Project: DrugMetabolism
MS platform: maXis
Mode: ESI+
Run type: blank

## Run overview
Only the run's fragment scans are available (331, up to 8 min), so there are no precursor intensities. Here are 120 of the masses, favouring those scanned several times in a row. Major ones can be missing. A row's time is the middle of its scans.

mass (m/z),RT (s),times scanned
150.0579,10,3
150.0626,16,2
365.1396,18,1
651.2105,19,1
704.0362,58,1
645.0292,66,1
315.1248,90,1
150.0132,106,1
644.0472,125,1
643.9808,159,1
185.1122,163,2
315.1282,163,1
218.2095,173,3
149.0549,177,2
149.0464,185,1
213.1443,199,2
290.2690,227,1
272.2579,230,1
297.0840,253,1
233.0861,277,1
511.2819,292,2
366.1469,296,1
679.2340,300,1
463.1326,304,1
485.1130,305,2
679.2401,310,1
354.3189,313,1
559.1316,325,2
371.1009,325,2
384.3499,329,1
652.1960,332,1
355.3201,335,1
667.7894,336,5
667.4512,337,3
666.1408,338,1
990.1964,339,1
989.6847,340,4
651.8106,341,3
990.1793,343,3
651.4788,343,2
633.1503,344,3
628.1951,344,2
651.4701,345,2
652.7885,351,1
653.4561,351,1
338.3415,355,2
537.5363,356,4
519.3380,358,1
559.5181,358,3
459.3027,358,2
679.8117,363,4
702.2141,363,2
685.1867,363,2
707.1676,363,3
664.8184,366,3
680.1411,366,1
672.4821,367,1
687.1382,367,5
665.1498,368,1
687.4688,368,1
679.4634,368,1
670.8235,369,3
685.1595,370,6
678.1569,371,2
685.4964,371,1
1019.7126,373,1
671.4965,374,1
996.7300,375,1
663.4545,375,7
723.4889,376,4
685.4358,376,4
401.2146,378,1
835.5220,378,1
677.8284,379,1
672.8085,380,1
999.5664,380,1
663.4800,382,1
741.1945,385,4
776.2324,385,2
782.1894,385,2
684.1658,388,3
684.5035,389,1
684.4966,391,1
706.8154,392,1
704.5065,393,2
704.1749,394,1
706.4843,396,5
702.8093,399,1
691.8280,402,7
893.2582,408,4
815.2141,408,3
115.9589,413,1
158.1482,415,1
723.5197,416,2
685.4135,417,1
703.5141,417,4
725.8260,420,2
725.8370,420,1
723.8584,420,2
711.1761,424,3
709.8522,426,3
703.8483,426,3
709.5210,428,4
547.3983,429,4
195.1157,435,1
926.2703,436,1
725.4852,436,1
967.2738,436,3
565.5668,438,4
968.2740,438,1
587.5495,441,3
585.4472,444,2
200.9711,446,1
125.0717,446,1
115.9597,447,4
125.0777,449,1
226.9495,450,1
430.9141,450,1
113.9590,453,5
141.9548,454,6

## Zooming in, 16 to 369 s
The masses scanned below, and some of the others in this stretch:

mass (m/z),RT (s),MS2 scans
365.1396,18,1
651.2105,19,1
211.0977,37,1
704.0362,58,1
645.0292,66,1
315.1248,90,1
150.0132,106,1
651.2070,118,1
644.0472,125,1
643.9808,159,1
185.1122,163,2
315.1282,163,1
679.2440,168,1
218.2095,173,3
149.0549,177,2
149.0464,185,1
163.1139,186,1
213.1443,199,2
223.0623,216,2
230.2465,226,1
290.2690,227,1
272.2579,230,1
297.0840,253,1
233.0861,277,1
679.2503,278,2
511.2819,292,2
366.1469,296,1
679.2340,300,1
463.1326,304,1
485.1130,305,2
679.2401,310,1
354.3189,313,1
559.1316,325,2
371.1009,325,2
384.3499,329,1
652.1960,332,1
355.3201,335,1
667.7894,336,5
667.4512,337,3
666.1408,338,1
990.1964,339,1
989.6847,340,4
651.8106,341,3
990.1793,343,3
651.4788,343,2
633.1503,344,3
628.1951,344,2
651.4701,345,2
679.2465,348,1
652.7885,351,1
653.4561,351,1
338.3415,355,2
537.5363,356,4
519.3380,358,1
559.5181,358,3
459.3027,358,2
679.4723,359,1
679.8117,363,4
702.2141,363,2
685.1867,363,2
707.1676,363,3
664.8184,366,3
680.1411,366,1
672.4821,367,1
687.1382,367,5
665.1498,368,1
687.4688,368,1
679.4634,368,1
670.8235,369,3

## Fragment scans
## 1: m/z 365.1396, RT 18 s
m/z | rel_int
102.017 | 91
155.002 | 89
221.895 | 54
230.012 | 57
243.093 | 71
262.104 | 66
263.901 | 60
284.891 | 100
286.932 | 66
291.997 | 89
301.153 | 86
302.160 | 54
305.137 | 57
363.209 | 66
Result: Tentative composition C20H22NaO5+. Another ion of the same compound would help confirm this.

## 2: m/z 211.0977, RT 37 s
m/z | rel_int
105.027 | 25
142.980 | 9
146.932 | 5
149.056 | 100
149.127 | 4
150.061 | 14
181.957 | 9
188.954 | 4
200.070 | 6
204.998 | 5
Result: The ion is C11H15O4+. A better scan would help confirm this. Some main peaks are unassigned, so the spectrum may be mixed.

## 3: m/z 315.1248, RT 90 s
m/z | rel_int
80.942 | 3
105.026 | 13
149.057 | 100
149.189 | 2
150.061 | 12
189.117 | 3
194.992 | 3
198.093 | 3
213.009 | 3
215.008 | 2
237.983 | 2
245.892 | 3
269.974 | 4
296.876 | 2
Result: Tentative composition C18H19O5+. A better scan would help confirm this. Some main peaks are unassigned, so the spectrum may be mixed.

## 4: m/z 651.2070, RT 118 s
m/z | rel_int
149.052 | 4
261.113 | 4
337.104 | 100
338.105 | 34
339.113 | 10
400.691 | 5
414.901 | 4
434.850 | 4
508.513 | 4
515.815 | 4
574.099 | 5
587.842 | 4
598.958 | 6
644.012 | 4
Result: Formula candidates: C34H35O13+ 0.15.

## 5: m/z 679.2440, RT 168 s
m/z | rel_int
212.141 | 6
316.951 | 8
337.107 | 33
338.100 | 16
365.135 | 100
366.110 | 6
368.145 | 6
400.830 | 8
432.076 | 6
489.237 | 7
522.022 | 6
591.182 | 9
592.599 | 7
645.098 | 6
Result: Tentative composition C35H35N8O5S+.
Possible structures for C35H34N8O5S [M+H]+ (probability): 0.21 [C-]#[N+]C(=Cc1cc2c(s1)-c1ccc(N(C)CCOC(=O)NCc3ccc(COc4nc(N)nc5nc[nH]c45)cc3)cc1C2(C)C)C(=O)OC; 0.05 COC(=O)C(C#N)=Cc1cc2c(s1)-c1ccc(N(C)CCOC(=O)NCc3ccc(COc4nc(N)nc5nc[nH]c45)cc3)cc1C2(C)C; 0.74 none of these

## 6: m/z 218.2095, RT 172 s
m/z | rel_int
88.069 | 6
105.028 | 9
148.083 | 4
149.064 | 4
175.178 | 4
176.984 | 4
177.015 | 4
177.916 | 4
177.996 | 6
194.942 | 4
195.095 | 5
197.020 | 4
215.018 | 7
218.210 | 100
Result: Tentative composition C12H28NO2+. A better scan would help confirm this.

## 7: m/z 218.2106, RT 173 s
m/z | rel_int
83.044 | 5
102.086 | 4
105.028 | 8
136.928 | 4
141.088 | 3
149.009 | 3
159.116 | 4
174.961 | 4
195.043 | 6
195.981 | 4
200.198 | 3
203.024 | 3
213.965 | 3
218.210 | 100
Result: The ion is C12H28NO2+. A better scan would help confirm this.

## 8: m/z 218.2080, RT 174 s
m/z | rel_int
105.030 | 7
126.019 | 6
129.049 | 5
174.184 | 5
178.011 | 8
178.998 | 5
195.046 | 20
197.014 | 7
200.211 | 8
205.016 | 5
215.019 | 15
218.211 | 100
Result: Low-mass fragments fit 174.184 C10H24NO+.

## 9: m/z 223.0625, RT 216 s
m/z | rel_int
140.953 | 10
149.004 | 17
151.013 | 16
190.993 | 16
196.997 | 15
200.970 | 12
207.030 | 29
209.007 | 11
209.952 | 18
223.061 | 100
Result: Reads as siloxane background ion. A better scan would help confirm this.

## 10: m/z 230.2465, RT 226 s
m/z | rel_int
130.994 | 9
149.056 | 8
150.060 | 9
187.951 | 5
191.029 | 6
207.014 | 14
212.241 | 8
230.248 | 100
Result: Tentative composition C14H32NO+. A better scan would help confirm this.

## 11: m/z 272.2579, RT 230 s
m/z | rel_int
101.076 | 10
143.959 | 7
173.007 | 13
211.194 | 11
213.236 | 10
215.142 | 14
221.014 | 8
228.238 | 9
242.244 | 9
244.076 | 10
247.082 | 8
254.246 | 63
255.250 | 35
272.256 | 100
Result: Fragments: 254.246 C16H32NO+, 242.244 C15H32NO+. Tentative composition C16H34NO2+.

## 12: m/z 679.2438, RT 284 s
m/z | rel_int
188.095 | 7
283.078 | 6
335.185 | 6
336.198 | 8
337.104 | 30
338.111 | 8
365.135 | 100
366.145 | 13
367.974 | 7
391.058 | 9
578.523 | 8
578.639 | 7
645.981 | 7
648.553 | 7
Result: Tentative composition C35H35N8O5S+.
Possible structures for C35H34N8O5S [M+H]+ (probability): 0.34 [C-]#[N+]C(=Cc1cc2c(s1)-c1ccc(N(C)CCOC(=O)NCc3ccc(COc4nc(N)nc5nc[nH]c45)cc3)cc1C2(C)C)C(=O)OC; 0.05 COC(=O)C(C#N)=Cc1cc2c(s1)-c1ccc(N(C)CCOC(=O)NCc3ccc(COc4nc(N)nc5nc[nH]c45)cc3)cc1C2(C)C; 0.61 none of these

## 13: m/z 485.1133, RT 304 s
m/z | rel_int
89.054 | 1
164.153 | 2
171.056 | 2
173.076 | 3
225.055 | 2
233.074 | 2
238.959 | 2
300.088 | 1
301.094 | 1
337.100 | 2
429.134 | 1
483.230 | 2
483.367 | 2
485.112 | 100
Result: Tentative composition C23H21F3N2NaO3S+. Another ion of the same compound would help confirm this.

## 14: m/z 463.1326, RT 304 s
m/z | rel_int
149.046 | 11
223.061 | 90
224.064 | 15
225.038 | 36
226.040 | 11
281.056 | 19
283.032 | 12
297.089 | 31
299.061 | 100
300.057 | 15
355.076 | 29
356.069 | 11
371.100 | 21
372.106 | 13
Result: Reads as siloxane background ion.

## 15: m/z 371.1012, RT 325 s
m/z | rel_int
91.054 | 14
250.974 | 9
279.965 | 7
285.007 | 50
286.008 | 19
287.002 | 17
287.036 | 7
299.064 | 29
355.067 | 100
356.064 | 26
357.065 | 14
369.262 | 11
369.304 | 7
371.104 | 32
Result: Reads as siloxane background ion.

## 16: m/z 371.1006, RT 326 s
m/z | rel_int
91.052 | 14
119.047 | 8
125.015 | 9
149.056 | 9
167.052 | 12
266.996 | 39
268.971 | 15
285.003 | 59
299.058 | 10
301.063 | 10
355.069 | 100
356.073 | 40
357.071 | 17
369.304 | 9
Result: Reads as siloxane background ion.

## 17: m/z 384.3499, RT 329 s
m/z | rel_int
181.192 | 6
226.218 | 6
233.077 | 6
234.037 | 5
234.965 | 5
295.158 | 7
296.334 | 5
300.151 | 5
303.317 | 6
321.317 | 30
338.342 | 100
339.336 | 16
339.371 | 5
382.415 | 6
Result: The ion is C23H46NO3+. A better scan would help confirm this.

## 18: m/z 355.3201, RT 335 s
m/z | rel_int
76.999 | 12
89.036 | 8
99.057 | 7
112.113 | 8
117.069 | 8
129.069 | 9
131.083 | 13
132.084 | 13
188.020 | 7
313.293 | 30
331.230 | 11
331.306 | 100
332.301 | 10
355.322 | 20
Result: Low-mass fragments fit 112.113 C7H14N+, 99.057 C4H7N2O+.

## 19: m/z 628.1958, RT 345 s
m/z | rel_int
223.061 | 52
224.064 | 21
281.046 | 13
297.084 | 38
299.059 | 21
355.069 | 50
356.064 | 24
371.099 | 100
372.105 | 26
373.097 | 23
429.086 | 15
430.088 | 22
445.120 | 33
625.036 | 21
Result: Reads as siloxane background ion.

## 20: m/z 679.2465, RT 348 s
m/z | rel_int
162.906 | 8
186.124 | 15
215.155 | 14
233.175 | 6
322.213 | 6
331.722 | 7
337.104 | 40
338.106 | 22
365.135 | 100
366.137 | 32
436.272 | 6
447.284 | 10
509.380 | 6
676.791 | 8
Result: Tentative composition C35H35N8O5S+.
Possible structures for C35H34N8O5S [M+H]+ (probability): 0.29 [C-]#[N+]C(=Cc1cc2c(s1)-c1ccc(N(C)CCOC(=O)NCc3ccc(COc4nc(N)nc5nc[nH]c45)cc3)cc1C2(C)C)C(=O)OC; 0.09 COC(=O)C(C#N)=Cc1cc2c(s1)-c1ccc(N(C)CCOC(=O)NCc3ccc(COc4nc(N)nc5nc[nH]c45)cc3)cc1C2(C)C; 0.62 none of these

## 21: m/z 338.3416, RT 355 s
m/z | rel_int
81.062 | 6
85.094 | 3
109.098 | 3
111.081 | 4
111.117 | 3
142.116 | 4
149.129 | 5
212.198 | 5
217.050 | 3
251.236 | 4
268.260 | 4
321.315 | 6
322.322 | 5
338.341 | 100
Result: Assigned product ions: 321.315 C22H41O+, 212.198 C13H26NO+. Ion C22H44NO+, likely [M+H]+ of C22H43NO; structure open.

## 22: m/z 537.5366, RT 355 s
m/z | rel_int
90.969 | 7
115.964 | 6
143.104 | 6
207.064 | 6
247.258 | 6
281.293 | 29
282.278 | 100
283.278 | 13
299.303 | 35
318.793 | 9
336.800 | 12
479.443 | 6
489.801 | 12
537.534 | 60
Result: Assigned ions: 299.303 C18H39N2O+, 282.278 C18H36NO+, 281.293 C18H37N2+. Tentative composition C34H69N2O2+.
Possible structures for C34H68N2O2 [M+H]+ (probability): 0.38 N-[2-(hexadecanoylamino)ethyl]hexadecanamide, CCCCCCCCCCCCCCCC(=O)NCCNC(=O)CCCCCCCCCCCCCCC; 0.62 none of these

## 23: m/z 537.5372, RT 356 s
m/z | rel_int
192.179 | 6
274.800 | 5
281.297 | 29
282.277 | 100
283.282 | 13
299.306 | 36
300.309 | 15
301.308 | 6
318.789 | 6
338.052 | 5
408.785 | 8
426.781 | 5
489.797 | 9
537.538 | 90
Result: Tentatively N-[2-(hexadecanoylamino)ethyl]hexadecanamide, CCCCCCCCCCCCCCCC(=O)NCCNC(=O)CCCCCCCCCCCCCCC or a related isomer (C34H68N2O2, [M+H]+). Likely class: Fatty Acyls. A better scan would help confirm this.

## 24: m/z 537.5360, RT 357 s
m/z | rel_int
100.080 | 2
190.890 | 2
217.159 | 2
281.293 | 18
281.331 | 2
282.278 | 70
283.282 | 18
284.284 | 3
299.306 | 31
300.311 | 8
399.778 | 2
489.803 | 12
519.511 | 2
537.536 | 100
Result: Peaks explained: 299.306 C18H39N2O+, 282.278 C18H36NO+, 281.293 C18H37N2+. Tentatively N-[2-(hexadecanoylamino)ethyl]hexadecanamide, CCCCCCCCCCCCCCCC(=O)NCCNC(=O)CCCCCCCCCCCCCCC or a related isomer (C34H68N2O2, [M+H]+). Likely class: Fatty Acyls.

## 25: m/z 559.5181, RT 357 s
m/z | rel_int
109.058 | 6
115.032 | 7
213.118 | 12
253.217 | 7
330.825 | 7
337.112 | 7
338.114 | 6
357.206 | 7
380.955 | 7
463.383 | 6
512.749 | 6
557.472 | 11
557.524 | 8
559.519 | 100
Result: Elutes with scan 23, and the two masses fit one molecule, C34H68N2O2, as [M+H]+ there and [M+Na]+ here. So this ion is probably C34H68N2NaO2+.

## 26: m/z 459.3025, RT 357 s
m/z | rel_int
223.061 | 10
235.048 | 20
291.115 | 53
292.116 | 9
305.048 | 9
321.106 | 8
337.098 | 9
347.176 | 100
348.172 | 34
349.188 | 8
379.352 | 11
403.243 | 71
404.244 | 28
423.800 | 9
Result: Tentative composition C30H39N2O2+. A better scan would help confirm this.

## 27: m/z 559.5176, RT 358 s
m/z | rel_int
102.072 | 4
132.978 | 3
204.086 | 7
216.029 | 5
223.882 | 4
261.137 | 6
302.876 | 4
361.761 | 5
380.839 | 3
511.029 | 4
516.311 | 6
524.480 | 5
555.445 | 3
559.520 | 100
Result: Elutes with scan 23, and the two masses fit one molecule, C34H68N2O2, as [M+H]+ there and [M+Na]+ here. So this ion is probably C34H68N2NaO2+.

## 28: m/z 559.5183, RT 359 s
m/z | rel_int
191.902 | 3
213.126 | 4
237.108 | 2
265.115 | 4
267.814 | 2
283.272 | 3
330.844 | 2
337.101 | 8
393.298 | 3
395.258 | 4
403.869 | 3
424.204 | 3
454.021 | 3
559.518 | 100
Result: Appears at about the same time as scan 23, and together they fit one molecule, C34H68N2O2, as [M+H]+ there and [M+Na]+ here. The ion is then C34H68N2NaO2+.

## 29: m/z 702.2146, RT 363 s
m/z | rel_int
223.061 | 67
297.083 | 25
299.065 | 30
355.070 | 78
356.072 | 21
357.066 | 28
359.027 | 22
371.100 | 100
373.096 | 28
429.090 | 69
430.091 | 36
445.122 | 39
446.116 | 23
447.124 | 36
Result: Reads as siloxane background ion.

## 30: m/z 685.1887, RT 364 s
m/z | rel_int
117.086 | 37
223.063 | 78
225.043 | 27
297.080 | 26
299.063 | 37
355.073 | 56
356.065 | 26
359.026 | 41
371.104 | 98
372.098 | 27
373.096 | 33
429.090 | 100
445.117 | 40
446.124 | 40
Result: Reads as siloxane background ion. A better scan would help confirm this.

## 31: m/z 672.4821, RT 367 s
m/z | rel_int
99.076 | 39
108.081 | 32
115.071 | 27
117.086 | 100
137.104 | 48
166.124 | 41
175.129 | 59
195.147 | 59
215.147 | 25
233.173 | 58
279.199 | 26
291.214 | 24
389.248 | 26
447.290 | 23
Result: Low-mass fragments fit 166.124 C10H16NO+, 108.081 C7H10N+.

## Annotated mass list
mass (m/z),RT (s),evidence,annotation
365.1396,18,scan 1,tentatively C20H22NaO5+
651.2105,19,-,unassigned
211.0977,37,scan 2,probably C11H15O4+ (the spectrum may be mixed)
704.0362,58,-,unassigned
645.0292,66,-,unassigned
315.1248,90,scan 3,tentatively C18H19O5+ (the spectrum may be mixed)
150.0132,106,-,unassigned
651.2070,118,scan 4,unassigned
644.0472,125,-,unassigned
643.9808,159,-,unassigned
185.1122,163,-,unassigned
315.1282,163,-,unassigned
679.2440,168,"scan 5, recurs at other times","tentatively C35H35N8O5S+ (perhaps background, or a peak's tail)"
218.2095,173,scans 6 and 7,tentatively C12H28NO2+
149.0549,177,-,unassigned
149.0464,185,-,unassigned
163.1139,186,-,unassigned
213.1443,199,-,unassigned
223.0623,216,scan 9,probably a siloxane background ion
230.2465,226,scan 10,tentatively C14H32NO+
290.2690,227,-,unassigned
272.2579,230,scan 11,tentatively C16H34NO2+
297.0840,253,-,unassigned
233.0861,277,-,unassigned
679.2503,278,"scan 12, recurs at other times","tentatively C35H35N8O5S+ (perhaps background, or a peak's tail)"
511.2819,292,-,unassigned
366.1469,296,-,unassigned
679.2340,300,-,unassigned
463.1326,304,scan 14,probably a siloxane background ion
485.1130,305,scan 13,tentatively C23H21F3N2NaO3S+
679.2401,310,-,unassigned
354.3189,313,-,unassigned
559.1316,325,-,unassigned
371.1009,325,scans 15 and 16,probably a siloxane background ion
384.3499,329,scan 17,probably C23H46NO3+
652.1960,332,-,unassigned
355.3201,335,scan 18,unassigned
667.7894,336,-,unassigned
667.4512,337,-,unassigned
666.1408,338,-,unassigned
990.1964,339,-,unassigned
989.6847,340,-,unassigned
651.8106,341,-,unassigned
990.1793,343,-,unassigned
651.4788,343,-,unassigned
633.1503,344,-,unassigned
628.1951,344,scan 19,probably a siloxane background ion
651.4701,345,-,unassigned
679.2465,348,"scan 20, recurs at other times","tentatively C35H35N8O5S+ (perhaps background, or a peak's tail)"
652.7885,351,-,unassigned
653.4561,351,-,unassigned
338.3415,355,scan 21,probably C22H43NO [M+H]+
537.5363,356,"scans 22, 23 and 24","tentatively N-[2-(hexadecanoylamino)ethyl]hexadecanamide or an isomer, C34H68N2O2 [M+H]+, usually a lab contaminant"
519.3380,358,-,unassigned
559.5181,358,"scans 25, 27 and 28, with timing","probably [M+Na]+ of the molecule that gives 537.5363 (tentatively N-[2-(hexadecanoylamino)ethyl]hexadecanamide or an isomer), usually a lab contaminant"
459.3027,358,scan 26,tentatively C30H39N2O2+
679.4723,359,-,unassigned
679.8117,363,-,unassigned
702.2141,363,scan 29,probably a siloxane background ion
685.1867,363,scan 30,probably a siloxane background ion
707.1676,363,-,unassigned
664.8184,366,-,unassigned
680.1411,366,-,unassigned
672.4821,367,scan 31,unassigned
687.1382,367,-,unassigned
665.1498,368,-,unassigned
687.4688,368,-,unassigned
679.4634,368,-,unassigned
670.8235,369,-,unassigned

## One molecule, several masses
- At 356 s, 2 masses probably come from one molecule, tentatively N-[2-(hexadecanoylamino)ethyl]hexadecanamide or an isomer (C34H68N2O2), usually a lab contaminant: 537.5363 [M+H]+ and 559.5181 [M+Na]+.